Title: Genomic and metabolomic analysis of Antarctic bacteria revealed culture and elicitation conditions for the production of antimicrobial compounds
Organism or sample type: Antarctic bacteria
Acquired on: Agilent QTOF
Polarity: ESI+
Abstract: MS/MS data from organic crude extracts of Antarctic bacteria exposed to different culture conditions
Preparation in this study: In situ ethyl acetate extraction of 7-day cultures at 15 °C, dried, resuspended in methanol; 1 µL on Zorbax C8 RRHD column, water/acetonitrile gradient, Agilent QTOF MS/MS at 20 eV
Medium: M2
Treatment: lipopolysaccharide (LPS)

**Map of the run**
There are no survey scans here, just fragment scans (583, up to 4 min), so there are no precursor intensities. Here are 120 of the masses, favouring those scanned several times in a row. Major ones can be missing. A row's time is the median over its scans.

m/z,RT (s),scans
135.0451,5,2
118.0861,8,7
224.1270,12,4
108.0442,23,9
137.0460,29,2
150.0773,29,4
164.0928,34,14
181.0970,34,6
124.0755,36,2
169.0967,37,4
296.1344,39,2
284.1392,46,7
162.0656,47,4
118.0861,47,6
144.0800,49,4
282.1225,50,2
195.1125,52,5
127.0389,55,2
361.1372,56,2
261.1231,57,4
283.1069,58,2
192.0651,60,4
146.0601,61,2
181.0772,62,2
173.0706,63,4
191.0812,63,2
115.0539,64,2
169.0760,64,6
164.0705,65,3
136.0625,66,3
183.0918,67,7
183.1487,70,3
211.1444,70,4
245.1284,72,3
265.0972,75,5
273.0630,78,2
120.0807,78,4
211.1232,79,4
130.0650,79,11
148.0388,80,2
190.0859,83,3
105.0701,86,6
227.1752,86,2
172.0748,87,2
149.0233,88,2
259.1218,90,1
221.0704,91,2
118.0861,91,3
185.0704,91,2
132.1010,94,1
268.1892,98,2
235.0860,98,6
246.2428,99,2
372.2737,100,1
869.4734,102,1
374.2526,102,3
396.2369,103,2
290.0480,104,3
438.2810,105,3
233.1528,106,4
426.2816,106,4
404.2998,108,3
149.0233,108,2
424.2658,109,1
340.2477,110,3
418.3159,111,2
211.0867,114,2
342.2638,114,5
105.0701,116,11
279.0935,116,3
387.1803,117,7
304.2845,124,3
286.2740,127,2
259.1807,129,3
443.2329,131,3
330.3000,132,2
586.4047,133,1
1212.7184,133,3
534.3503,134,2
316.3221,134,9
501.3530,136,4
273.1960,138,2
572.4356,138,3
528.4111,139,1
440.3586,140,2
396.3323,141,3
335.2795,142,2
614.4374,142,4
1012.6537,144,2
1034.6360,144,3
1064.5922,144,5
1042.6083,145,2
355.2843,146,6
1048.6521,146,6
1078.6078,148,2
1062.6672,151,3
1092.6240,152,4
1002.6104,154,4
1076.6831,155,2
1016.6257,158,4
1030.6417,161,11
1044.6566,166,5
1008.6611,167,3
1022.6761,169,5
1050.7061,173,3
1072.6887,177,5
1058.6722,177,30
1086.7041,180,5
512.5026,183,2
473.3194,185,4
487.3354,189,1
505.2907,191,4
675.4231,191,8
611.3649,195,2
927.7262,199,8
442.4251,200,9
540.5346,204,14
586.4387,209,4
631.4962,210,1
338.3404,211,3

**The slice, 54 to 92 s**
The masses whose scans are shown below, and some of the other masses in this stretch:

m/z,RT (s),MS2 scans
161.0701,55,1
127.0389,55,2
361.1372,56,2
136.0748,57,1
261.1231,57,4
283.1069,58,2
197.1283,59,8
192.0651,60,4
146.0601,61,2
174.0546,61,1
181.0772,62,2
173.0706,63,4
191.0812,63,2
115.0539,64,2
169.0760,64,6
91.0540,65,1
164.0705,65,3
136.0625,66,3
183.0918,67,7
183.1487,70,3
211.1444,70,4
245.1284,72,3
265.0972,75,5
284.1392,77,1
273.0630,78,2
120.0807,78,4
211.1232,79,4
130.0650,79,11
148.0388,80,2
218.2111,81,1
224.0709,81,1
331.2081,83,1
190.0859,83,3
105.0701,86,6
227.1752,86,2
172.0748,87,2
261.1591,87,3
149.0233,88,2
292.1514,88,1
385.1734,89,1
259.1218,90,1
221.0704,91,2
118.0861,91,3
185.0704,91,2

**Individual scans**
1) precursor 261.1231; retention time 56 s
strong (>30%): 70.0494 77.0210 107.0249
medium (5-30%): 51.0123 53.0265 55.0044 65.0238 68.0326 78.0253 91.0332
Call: Ion formula C14H17N2O3+; adduct and structure open. This scan alone may not settle the call.

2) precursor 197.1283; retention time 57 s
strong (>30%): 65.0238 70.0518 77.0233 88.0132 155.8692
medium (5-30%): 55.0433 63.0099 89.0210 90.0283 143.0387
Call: Best ion formula, uncertain: C10H17N2O2+. This scan alone may not settle the call. Some main peaks are unassigned, so the spectrum may be mixed.

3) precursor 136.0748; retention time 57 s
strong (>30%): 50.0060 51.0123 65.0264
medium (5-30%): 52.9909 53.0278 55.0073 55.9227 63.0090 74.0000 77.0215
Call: Best ion formula, uncertain: C8H10NO+. Some main peaks are unassigned, so the spectrum may be mixed.

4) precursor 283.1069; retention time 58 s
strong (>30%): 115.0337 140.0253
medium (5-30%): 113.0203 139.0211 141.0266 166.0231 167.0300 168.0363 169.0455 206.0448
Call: Ion formula C16H15N2O3+; adduct and structure open. This scan alone may not settle the call. Some main peaks are unassigned, so the spectrum may be mixed.

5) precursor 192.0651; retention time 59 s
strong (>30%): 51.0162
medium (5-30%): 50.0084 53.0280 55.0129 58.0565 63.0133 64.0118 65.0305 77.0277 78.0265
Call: Ion formula C10H10NO3+; adduct and structure open. This scan alone may not settle the call. Some main peaks are unassigned, so the spectrum may be mixed.

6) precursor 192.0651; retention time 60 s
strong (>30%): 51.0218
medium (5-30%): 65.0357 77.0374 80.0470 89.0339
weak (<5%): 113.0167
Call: Ion formula C10H10NO3+; adduct and structure open.
Peak assignments:
- 77.0374: C6H5+
- 51.0218: C4H3+

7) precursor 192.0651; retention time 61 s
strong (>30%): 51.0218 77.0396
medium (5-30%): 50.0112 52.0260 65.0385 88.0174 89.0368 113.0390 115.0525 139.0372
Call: Ion formula C10H10NO3+; adduct and structure open.
Peak assignments:
- 139.0372: C7H7O3+
- 115.0525: C9H7+
- 113.0390: C9H5+
- 89.0368: C7H5+
- 77.0396: C6H5+
- 65.0385: C5H5+
- 51.0218: C4H3+

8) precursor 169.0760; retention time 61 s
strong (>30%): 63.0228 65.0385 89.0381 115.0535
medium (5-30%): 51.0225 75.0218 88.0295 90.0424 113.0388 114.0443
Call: [M+H]+ of C11H8N2; best candidate, uncertain: Norharman, c1ccc2c(c1)[nH]c1cnccc12.
Structure candidates for C11H8N2 [M+H]+, most likely first:
- Norharman, c1ccc2c(c1)[nH]c1cnccc12, p=53%
- C1=Cc2c[nH]c3cccc(c23)C=N1, p=4%
- something else, p=43%
Peak assignments:
- 115.0535: C9H7+
- 113.0388: C9H5+
- 89.0381: C7H5+
- 65.0385: C5H5+
- 63.0228: C5H3+
- 51.0225: C4H3+

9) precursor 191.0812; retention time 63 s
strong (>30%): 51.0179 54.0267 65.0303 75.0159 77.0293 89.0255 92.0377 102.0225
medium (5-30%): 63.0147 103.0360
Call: Ion formula C10H11N2O2+; adduct and structure open. This scan alone may not settle the call. Some main peaks are unassigned, so the spectrum may be mixed.

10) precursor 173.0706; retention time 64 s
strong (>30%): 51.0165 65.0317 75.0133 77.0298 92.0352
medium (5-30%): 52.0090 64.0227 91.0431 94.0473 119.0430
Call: Ion formula C10H9N2O+; adduct and structure open. This scan alone may not settle the call. Some main peaks are unassigned, so the spectrum may be mixed.

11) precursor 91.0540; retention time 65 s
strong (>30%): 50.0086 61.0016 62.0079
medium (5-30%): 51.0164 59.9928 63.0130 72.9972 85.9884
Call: Ion formula C7H7+; adduct and structure open. This scan alone may not settle the call. Some main peaks are unassigned, so the spectrum may be mixed.

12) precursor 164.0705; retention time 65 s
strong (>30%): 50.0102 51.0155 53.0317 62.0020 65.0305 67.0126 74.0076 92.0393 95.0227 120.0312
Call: Best ion formula, uncertain: C9H10NO2+. This scan alone may not settle the call. Some main peaks are unassigned, so the spectrum may be mixed.

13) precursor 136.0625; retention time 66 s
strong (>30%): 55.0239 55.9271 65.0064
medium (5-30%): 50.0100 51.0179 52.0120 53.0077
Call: Best ion formula, uncertain: C5H6N5+. Some main peaks are unassigned, so the spectrum may be mixed.

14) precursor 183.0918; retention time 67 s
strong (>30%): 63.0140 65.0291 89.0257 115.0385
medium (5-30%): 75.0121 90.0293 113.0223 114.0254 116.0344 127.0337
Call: Best ion formula, uncertain: C12H11N2+. This scan alone may not settle the call. Some main peaks are unassigned, so the spectrum may be mixed.

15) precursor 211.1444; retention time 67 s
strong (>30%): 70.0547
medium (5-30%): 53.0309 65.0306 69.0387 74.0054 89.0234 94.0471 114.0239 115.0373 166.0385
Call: Best ion formula, uncertain: C11H19N2O2+. This scan alone may not settle the call. Some main peaks are unassigned, so the spectrum may be mixed.

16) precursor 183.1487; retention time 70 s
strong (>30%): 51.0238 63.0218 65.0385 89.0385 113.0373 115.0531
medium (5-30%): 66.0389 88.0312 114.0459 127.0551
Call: Likely formula C10H18N2O ([M+H]+, ion C10H19N2O+). This scan alone may not settle the call.
Peak assignments:
- 89.0385: C7H5+
- 65.0385: C5H5+
- 63.0218: C5H3+
- 51.0238: C4H3+

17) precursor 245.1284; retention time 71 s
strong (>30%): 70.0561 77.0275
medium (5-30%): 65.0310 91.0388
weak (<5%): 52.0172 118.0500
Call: Ion formula C14H17N2O2+; adduct and structure open. This scan alone may not settle the call. Some main peaks are unassigned, so the spectrum may be mixed.

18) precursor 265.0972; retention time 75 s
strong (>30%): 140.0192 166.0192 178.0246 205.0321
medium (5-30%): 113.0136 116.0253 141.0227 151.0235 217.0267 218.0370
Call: Ion formula C16H13N2O2+; adduct and structure open. This scan alone may not settle the call. Some main peaks are unassigned, so the spectrum may be mixed.

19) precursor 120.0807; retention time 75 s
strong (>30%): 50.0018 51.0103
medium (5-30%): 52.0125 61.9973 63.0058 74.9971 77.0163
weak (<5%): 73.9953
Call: Ion formula C8H10N+; adduct and structure open.
Peak assignments:
- 50.0018: C3N+

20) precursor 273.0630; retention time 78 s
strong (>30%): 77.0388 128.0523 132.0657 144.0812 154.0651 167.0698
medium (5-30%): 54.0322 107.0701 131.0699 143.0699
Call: By mass alone: 107.0701 C4H11O3+, 77.0388 C6H5+, 54.0322 C3H4N+.

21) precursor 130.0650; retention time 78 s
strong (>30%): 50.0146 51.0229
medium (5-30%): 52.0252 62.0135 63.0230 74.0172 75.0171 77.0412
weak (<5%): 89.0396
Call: Putatively Quinoline (C9H7N, [M+H]+): c1ccc2ncccc2c1 Stereochemistry is not determined.
Peak assignments:
- 63.0230: C5H3+
- 51.0229: C4H3+

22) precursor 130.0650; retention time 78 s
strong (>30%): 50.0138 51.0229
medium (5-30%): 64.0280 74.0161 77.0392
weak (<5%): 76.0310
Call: C9H7N, seen as [M+H]+. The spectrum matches Quinoline, c1ccc2ncccc2c1 (MSI level 2).
Peak assignments:
- 77.0392: C6H5+ phenyl
- 51.0229: C4H3+

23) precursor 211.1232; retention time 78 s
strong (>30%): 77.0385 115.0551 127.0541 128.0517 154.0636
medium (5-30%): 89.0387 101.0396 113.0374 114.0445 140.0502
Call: Likely formula C14H14N2 ([M+H]+, ion C14H15N2+).
Structure candidates for C14H14N2 [M+H]+, most likely first:
- 1-propyl-9H-pyrido[3,4-b]indole, CCCc1nccc2c1[nH]c1ccccc12, p=41%
- something else, p=59%
Peak assignments:
- 154.0636: C11H8N+
- 140.0502: C10H6N+
- 127.0541: C10H7+
- 115.0551: C9H7+
- 113.0374: C9H5+
- 101.0396: C8H5+
- 89.0387: C7H5+
- 77.0385: C6H5+

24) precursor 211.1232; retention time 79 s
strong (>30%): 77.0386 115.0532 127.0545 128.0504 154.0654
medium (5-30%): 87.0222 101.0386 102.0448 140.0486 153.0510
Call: Likely formula C14H14N2 ([M+H]+, ion C14H15N2+).
Structure candidates for C14H14N2 [M+H]+, most likely first:
- 1-propyl-9H-pyrido[3,4-b]indole, CCCc1nccc2c1[nH]c1ccccc12, p=41%
- something else, p=59%
Peak assignments:
- 154.0654: C11H8N+
- 140.0486: C10H6N+
- 128.0504: C9H6N+
- 127.0545: C10H7+
- 115.0532: C9H7+
- 101.0386: C8H5+
- 77.0386: C6H5+

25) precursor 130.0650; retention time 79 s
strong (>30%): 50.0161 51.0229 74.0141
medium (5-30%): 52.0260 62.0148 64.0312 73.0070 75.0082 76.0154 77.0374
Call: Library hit: Quinoline; C9H7N; [M+H]+; c1ccc2ccccc2n1.
Peak assignments:
- 77.0374: C6H5+ phenyl
- 51.0229: C4H3+

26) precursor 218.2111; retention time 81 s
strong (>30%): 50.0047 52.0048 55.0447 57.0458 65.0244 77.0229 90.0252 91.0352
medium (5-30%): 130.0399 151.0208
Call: Best ion formula, uncertain: C12H28NO2+. This scan alone may not settle the call. Some main peaks are unassigned, so the spectrum may be mixed.

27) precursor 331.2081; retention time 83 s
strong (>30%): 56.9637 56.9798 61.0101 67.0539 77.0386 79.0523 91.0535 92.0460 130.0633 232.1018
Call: By mass alone: 77.0386 C6H5+.

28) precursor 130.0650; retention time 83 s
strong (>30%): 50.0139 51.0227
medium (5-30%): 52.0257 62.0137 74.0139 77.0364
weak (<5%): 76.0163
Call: [M+H]+, C9H7N, c1ccc2ncccc2c1, Quinoline [level 2].
Peak assignments:
- 51.0227: C4H3+

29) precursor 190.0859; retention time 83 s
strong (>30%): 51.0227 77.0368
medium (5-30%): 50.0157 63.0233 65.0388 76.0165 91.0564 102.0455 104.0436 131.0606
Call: Best ion formula, uncertain: C11H12NO2+.
Peak assignments:
- 77.0368: C6H5+
- 65.0388: C5H5+
- 63.0233: C5H3+
- 51.0227: C4H3+

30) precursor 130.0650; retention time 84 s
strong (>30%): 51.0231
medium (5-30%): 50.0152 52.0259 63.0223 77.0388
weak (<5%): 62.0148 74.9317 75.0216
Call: C9H7N, [M+H]+: Quinoline or an isomer (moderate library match). c1ccc2ncccc2c1.
Peak assignments:
- 77.0388: C6H5+
- 63.0223: C5H3+
- 51.0231: C4H3+

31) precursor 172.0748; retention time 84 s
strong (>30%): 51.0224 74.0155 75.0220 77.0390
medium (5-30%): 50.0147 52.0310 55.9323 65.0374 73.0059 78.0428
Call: Ion formula C11H10NO+; adduct and structure open.
Peak assignments:
- 77.0390: C6H5+
- 65.0374: C5H5+
- 51.0224: C4H3+

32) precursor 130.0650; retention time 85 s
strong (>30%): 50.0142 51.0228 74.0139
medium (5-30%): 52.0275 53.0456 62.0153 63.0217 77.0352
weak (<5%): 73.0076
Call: C9H7N, seen as [M+H]+. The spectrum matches Quinoline, c1ccnc2ccccc12 (MSI level 2).
Peak assignments:
- 63.0217: C5H3+
- 51.0228: C4H3+

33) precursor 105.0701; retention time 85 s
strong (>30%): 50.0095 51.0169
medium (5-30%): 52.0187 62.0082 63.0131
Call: Ion formula C8H9+; adduct and structure open. Some main peaks are unassigned, so the spectrum may be mixed.

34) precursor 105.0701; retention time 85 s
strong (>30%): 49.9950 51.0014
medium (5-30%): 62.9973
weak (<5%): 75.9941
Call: Best ion formula, uncertain: C8H9+. Some main peaks are unassigned, so the spectrum may be mixed.

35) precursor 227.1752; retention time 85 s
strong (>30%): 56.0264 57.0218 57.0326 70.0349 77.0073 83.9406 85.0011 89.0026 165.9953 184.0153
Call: Best ion formula, uncertain: C12H23N2O2+. This scan alone may not settle the call. Some main peaks are unassigned, so the spectrum may be mixed.

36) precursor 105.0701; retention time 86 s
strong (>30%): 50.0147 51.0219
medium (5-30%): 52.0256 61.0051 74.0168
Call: Ion formula C8H9+; adduct and structure open.
Peak assignments:
- 51.0219: C4H3+

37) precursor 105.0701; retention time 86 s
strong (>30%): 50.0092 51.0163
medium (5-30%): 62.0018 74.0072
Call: Ion formula C8H9+; adduct and structure open. Some main peaks are unassigned, so the spectrum may be mixed.

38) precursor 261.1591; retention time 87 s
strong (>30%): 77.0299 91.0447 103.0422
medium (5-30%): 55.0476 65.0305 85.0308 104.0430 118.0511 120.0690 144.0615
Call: Best ion formula, uncertain: C15H21N2O2+. This scan alone may not settle the call. Some main peaks are unassigned, so the spectrum may be mixed.

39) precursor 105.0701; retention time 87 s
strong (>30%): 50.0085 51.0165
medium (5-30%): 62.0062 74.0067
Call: Ion formula C8H9+; adduct and structure open. Some main peaks are unassigned, so the spectrum may be mixed.

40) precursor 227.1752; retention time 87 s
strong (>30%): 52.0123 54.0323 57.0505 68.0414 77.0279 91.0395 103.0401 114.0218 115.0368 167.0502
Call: Best ion formula, uncertain: C12H23N2O2+. This scan alone may not settle the call. Some main peaks are unassigned, so the spectrum may be mixed.

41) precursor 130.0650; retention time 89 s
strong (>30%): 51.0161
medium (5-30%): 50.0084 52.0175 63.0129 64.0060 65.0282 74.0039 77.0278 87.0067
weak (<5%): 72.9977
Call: Best ion formula, uncertain: C9H8N+. Some main peaks are unassigned, so the spectrum may be mixed.

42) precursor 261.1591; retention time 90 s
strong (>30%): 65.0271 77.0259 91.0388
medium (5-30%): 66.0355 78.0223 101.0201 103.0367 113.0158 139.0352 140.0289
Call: Best ion formula, uncertain: C15H21N2O2+. This scan alone may not settle the call. Some main peaks are unassigned, so the spectrum may be mixed.

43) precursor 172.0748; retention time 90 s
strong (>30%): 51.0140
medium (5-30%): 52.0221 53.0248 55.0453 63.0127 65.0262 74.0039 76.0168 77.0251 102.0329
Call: Ion formula C11H10NO+; adduct and structure open. This scan alone may not settle the call. Some main peaks are unassigned, so the spectrum may be mixed.

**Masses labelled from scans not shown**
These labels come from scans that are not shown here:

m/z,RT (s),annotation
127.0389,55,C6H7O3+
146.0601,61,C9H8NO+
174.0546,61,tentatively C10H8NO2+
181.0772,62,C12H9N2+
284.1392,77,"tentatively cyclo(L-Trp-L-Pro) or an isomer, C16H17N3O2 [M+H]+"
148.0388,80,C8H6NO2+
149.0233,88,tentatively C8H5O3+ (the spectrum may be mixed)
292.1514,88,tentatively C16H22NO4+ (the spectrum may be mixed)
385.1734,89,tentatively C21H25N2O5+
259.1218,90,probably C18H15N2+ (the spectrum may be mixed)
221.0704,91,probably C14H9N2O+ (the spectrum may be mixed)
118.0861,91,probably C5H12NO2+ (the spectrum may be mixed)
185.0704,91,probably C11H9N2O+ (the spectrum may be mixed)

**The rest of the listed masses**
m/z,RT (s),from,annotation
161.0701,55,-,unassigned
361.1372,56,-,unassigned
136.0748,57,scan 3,tentatively C8H10NO+ (the spectrum may be mixed)
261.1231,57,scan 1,probably C14H17N2O3+
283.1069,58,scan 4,probably C16H15N2O3+ (the spectrum may be mixed)
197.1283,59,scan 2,tentatively C10H17N2O2+ (the spectrum may be mixed)
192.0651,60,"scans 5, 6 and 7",probably C10H10NO3+ (the spectrum may be mixed)
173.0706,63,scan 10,probably C10H9N2O+ (the spectrum may be mixed)
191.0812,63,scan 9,probably C10H11N2O2+ (the spectrum may be mixed)
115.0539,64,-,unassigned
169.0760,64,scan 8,"tentatively Norharman, C11H8N2 [M+H]+"
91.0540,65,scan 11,probably C7H7+ (the spectrum may be mixed)
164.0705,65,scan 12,tentatively C9H10NO2+ (the spectrum may be mixed)
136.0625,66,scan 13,tentatively C5H6N5+ (the spectrum may be mixed)
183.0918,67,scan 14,tentatively C12H11N2+ (the spectrum may be mixed)
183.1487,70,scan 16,probably C10H18N2O [M+H]+
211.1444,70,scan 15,tentatively C11H19N2O2+ (the spectrum may be mixed)
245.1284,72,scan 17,probably C14H17N2O2+ (the spectrum may be mixed)
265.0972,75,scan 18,probably C16H13N2O2+ (the spectrum may be mixed)
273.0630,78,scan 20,unassigned
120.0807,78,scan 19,C8H10N+
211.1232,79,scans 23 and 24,probably C14H14N2 [M+H]+
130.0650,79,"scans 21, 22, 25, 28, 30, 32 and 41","putatively Quinoline, C9H7N [M+H]+"
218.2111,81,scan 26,tentatively C12H28NO2+ (the spectrum may be mixed)
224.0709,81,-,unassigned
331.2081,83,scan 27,unassigned
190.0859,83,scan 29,tentatively C11H12NO2+
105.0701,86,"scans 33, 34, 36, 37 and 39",probably C8H9+ (the spectrum may be mixed)
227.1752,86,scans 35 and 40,tentatively C12H23N2O2+ (the spectrum may be mixed)
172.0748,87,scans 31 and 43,C11H10NO+
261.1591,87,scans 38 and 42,tentatively C15H21N2O2+ (the spectrum may be mixed)